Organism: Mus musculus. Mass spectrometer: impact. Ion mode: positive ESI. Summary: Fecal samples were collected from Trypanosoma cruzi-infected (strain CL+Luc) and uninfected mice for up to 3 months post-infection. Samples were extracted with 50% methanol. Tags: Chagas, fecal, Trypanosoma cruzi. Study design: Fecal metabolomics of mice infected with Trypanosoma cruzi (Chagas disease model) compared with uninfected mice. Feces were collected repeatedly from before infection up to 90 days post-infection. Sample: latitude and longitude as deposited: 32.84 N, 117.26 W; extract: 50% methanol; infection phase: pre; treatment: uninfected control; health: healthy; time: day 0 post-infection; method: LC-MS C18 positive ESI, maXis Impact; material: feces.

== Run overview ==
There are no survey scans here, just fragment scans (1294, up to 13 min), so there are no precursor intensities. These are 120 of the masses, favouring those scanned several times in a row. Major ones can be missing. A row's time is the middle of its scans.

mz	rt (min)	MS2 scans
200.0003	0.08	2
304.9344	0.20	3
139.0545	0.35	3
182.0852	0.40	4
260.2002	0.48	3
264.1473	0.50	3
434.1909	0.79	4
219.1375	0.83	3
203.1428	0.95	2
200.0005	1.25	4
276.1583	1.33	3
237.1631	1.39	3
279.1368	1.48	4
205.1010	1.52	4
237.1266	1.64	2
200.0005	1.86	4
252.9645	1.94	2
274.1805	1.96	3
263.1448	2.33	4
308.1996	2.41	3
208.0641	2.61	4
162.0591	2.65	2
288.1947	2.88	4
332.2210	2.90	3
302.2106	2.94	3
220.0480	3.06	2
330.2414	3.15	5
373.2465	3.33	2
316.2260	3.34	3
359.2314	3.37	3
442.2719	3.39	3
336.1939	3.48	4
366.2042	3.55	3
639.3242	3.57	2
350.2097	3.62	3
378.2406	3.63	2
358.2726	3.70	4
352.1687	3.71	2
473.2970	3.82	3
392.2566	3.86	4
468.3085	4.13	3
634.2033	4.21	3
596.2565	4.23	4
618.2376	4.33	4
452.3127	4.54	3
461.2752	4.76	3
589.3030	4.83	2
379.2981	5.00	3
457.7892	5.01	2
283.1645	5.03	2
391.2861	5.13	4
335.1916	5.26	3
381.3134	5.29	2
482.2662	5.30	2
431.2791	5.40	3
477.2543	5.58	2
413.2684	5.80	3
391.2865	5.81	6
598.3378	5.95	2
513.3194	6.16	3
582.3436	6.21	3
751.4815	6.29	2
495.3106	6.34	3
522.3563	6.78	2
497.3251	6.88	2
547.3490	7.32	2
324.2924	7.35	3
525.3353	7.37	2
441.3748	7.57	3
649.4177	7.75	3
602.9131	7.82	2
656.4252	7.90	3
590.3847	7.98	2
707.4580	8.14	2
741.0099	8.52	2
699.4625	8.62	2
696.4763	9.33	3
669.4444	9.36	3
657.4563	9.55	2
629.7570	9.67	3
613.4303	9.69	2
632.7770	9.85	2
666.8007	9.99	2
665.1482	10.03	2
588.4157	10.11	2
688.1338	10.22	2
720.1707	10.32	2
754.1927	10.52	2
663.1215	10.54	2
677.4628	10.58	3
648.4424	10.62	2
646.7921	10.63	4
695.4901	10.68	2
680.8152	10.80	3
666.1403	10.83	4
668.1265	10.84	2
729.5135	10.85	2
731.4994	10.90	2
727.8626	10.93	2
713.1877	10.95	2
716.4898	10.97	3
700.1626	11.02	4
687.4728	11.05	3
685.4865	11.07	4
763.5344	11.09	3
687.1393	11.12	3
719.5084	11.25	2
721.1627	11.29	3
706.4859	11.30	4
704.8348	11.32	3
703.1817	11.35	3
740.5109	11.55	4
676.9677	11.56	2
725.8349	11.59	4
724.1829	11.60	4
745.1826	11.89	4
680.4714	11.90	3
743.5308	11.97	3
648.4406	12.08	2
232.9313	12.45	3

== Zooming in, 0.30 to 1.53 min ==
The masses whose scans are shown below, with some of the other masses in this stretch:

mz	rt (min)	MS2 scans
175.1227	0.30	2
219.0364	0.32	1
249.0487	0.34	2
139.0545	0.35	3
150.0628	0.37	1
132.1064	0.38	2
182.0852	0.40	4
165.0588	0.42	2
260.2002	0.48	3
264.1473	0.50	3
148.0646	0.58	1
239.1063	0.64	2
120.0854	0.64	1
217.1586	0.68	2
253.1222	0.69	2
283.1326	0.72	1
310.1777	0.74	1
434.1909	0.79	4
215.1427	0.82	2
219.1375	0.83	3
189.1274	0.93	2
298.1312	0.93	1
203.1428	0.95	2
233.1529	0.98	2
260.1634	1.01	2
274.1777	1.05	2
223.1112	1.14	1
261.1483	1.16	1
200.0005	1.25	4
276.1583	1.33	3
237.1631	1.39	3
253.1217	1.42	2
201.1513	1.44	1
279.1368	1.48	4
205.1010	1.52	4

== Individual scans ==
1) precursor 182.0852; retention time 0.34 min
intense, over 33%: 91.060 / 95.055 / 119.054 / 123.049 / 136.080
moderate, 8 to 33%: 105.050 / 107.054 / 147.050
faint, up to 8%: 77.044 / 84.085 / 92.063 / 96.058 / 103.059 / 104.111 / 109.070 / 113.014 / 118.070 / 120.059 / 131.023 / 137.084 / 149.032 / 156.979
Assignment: Neutral losses: CH2O2 to 136.080, C2H5NO2 to 107.054. Formula candidates: C6H16NO3S+ 0.90. Top candidate: [M+H]+ of C6H15NO3S. Under C6H16NO3S+: peaks explained: 147.050 C6H11O2S+, 136.080 C5H14NOS+, 123.049 C4H11O2S+, 119.054 C5H11OS+, 118.070 C5H12NS+, 107.054 C4H11OS+, 103.059 C5H11S+, 91.060 C4H11S+, 77.044 C3H9S+.

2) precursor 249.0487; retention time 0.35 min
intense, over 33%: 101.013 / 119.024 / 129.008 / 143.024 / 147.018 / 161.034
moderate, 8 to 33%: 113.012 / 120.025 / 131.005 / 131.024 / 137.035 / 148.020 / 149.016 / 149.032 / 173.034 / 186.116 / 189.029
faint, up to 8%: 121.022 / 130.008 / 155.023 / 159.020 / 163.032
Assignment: Reads as calcium adduct ion (CaC11H14N2Cl+).

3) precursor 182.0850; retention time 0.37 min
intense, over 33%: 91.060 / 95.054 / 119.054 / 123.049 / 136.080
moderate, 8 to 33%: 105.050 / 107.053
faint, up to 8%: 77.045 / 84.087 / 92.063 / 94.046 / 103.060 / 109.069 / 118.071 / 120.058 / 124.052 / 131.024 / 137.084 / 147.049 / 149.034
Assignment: Neutral losses: CH2O2 to 136.080, C2H5NO2 to 107.053. Formula candidates: C6H16NO3S+ 0.85. Top candidate: [M+H]+ of C6H15NO3S. Under C6H16NO3S+: fragments: 147.049 C6H11O2S+, 136.080 C5H14NOS+, 123.049 C4H11O2S+, 119.054 C5H11OS+, 118.071 C5H12NS+, 107.053 C4H11OS+, 91.060 C4H11S+.

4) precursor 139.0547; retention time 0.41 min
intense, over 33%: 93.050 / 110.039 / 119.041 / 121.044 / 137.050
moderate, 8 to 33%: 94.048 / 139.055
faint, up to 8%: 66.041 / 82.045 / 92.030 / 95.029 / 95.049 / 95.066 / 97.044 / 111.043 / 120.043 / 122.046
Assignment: Neutral losses: H2O to 121.044, CH2O2 to 93.050.

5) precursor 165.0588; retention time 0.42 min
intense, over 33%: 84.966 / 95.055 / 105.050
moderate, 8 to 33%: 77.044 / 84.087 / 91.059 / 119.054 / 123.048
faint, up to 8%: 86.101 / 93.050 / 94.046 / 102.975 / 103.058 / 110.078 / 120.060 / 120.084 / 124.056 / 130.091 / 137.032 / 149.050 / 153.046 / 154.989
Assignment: Likely inorganic or metal-containing ion. A better scan would help confirm this.

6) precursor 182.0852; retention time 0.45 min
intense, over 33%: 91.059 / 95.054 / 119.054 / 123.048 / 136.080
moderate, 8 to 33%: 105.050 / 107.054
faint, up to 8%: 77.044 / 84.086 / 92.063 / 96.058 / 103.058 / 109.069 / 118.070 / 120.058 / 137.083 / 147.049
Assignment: Neutral losses: CH2O2 to 136.080, C2H5NO2 to 107.054. Formula candidates: C6H16NO3S+ 0.87. Top candidate: [M+H]+ of C6H15NO3S. Under C6H16NO3S+: assigned product ions: 147.049 C6H11O2S+, 136.080 C5H14NOS+, 123.048 C4H11O2S+, 119.054 C5H11OS+, 118.070 C5H12NS+, 107.054 C4H11OS+, 91.059 C4H11S+.

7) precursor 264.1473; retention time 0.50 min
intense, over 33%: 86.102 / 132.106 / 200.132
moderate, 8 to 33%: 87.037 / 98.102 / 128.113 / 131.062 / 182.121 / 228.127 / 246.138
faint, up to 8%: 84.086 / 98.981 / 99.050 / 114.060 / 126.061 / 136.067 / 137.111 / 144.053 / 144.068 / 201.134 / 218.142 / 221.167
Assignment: Ion formula probably C11H22NO6+. A better scan would help confirm this. Much of the strong signal is not assigned to this ion.

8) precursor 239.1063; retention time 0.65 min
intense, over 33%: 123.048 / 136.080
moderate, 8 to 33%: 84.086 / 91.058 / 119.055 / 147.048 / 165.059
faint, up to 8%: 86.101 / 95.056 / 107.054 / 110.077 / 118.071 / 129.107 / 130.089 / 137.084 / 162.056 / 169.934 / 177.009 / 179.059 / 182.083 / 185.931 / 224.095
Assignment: Formula candidates: C8H19N2O4S+ 0.21.

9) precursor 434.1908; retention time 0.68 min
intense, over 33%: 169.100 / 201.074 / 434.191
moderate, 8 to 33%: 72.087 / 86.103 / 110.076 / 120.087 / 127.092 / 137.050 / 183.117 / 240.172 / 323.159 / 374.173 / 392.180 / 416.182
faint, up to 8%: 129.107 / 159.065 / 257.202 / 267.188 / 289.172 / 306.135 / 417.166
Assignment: C17H32N5O4S2+; most likely C17H31N5O4S2 as [M+H]+. No structure assigned. A better scan would help confirm this.
Peaks:
- 434.191 = C17H32N5O4S2+ precursor
- 417.166 = C17H29N4O4S2+ (loss of NH3)
- 416.182 = C17H30N5O3S2+ (loss of H2O)
- 392.180 = C15H30N5O3S2+ (loss of C2H2O)
- 374.173 = C15H28N5O2S2+ (loss of C2H4O2)
- 323.159 = C12H27N4O2S2+ (loss of C5H5NO2)
- 306.135 = C12H24N3O2S2+ (loss of C5H8N2O2)
- 289.172 = C12H25N4O2S+ (loss of C5H7NO2S)
- 240.172 = C12H22N3O2+ (loss of C5H10N2O2S2)
- 201.074 = C13H13S+
- 183.117 = C14H15+
- 169.100 = C8H13N2O2+

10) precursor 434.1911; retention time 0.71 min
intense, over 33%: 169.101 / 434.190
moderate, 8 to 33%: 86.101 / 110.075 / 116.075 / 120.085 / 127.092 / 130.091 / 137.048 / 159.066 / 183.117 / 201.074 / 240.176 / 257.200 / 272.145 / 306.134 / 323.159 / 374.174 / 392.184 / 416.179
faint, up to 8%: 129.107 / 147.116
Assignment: C17H32N5O4S2+; most likely C17H31N5O4S2 as [M+H]+. No structure assigned. A better scan would help confirm this.
Peaks:
- 434.190 = C17H32N5O4S2+ precursor
- 416.179 = C17H30N5O3S2+ (loss of H2O)
- 392.184 = C15H30N5O3S2+ (loss of C2H2O)
- 306.134 = C12H24N3O2S2+ (loss of C5H8N2O2)
- 272.145 = C12H22N3O2S+ (loss of C5H10N2O2S)
- 257.200 = C12H25N4O2+ (loss of C5H7NO2S2)
- 201.074 = C13H13S+
- 183.117 = C14H15+
- 169.101 = C13H13+
- 159.066 = C7H11O4+
- 120.085 = C5H14NS+

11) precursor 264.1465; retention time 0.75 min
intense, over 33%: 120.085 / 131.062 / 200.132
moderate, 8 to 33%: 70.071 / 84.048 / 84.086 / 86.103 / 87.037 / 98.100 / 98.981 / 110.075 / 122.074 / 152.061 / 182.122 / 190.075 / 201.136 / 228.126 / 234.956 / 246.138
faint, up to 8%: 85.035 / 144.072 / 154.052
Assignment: Ion formula probably C11H22NO6+. A better scan would help confirm this. Much of the strong signal is not assigned to this ion.

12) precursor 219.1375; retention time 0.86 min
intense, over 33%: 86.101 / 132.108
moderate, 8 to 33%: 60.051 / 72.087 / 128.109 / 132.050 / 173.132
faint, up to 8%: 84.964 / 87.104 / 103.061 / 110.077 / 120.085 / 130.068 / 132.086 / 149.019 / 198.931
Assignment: Neutral losses: CH2O2 to 173.132.

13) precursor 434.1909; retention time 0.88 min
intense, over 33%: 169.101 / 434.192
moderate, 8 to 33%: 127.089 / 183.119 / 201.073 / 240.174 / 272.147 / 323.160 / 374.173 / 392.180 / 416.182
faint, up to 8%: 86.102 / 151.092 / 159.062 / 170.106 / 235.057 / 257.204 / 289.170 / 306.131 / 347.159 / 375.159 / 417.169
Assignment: C17H32N5O4S2+; most likely C17H31N5O4S2 as [M+H]+. No structure assigned. A better scan would help confirm this.
Peaks:
- 434.192 = C17H32N5O4S2+ precursor
- 417.169 = C17H29N4O4S2+ (loss of NH3)
- 416.182 = C17H30N5O3S2+ (loss of H2O)
- 392.180 = C15H30N5O3S2+ (loss of C2H2O)
- 374.173 = C15H28N5O2S2+ (loss of C2H4O2)
- 347.159 = C14H27N4O2S2+ (loss of C3H5NO2)
- 323.160 = C12H27N4O2S2+ (loss of C5H5NO2)
- 183.119 = C14H15+
- 151.092 = C5H15N2OS+

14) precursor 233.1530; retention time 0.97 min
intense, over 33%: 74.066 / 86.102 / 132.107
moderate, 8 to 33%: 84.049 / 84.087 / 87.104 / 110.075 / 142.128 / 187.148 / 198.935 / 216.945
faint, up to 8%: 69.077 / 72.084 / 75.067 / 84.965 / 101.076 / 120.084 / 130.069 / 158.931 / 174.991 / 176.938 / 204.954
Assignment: The ion is C10H21N2O4+. A better scan would help confirm this. Much of the strong signal is not assigned to this ion.

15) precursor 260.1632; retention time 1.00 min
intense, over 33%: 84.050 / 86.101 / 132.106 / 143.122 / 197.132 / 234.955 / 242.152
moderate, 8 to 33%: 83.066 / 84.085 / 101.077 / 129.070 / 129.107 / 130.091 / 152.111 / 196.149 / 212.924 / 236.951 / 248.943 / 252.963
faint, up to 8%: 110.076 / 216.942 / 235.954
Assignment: Ion formula probably C11H22N3O4+. A better scan would help confirm this. Much of the strong signal is not assigned to this ion.

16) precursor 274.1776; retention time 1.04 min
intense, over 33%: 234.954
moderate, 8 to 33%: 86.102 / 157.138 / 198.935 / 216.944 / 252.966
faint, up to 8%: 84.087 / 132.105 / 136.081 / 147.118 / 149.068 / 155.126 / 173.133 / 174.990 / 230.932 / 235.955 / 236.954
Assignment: The ion is C12H24N3O4+. This ion alone may not settle the call. Much of the strong signal is not assigned to this ion.

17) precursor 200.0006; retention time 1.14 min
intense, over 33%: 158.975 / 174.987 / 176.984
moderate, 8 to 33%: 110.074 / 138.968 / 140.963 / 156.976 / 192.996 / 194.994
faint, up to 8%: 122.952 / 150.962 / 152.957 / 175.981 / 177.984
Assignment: Likely inorganic or metal-containing ion.

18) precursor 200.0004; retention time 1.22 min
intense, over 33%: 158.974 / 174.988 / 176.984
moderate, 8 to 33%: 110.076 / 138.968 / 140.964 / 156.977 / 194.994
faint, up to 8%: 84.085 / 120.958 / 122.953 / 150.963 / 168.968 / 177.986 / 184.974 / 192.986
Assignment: Likely inorganic or metal-containing ion.

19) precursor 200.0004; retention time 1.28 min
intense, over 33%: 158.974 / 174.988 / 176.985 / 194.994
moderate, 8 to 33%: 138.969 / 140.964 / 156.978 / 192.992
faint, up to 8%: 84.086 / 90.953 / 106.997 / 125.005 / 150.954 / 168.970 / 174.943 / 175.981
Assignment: Likely inorganic or metal-containing ion.

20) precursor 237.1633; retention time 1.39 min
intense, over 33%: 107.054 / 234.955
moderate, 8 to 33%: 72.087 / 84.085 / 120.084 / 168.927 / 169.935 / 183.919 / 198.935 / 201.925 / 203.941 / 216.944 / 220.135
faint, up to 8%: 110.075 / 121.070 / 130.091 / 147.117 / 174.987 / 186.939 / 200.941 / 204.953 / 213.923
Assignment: Ion formula probably C13H21N2O2+. The call may need more than this one scan. Much of the strong signal is not assigned to this ion.

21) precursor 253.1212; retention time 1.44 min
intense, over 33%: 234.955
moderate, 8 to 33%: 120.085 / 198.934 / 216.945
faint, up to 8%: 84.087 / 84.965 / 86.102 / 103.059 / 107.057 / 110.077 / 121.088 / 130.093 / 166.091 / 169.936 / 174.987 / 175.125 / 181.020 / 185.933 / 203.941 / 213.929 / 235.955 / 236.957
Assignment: Ion formula probably C12H17N2O4+. The call may need more than this one scan. Much of the strong signal is not assigned to this ion.

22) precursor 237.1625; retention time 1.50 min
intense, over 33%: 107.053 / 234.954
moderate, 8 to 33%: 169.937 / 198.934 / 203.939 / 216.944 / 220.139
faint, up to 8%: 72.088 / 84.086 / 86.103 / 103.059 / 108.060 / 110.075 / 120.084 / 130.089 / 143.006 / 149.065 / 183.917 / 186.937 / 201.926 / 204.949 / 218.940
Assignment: Ion formula probably C13H21N2O2+. The call may need more than this one scan. Much of the strong signal is not assigned to this ion.

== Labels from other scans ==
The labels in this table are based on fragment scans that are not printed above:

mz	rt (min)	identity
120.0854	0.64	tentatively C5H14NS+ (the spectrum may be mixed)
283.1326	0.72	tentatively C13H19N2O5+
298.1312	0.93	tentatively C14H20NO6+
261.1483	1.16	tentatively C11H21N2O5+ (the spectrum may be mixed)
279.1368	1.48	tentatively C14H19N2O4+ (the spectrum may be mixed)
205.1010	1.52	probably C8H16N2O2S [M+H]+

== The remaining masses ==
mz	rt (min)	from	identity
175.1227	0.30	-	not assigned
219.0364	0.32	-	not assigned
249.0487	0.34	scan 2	probably a calcium adduct ion
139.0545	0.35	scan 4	not assigned
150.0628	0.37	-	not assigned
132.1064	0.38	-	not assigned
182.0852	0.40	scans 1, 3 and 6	not assigned
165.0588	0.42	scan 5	probably an inorganic or metal-containing ion
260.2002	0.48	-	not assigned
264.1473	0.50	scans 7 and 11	tentatively C11H22NO6+ (the spectrum may be mixed)
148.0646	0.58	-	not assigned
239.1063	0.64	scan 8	not assigned
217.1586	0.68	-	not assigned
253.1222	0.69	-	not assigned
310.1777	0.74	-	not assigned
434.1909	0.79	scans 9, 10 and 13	probably C17H31N5O4S2 [M+H]+
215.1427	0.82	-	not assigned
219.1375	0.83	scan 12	not assigned
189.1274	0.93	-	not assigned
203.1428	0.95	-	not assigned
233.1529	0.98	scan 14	probably C10H21N2O4+ (the spectrum may be mixed)
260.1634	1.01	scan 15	tentatively C11H22N3O4+ (the spectrum may be mixed)
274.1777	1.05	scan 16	probably C12H24N3O4+ (the spectrum may be mixed)
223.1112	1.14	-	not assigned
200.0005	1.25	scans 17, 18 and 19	probably an inorganic or metal-containing ion
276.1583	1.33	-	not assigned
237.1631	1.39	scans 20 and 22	tentatively C13H21N2O2+ (the spectrum may be mixed)
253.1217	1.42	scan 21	tentatively C12H17N2O4+ (the spectrum may be mixed)
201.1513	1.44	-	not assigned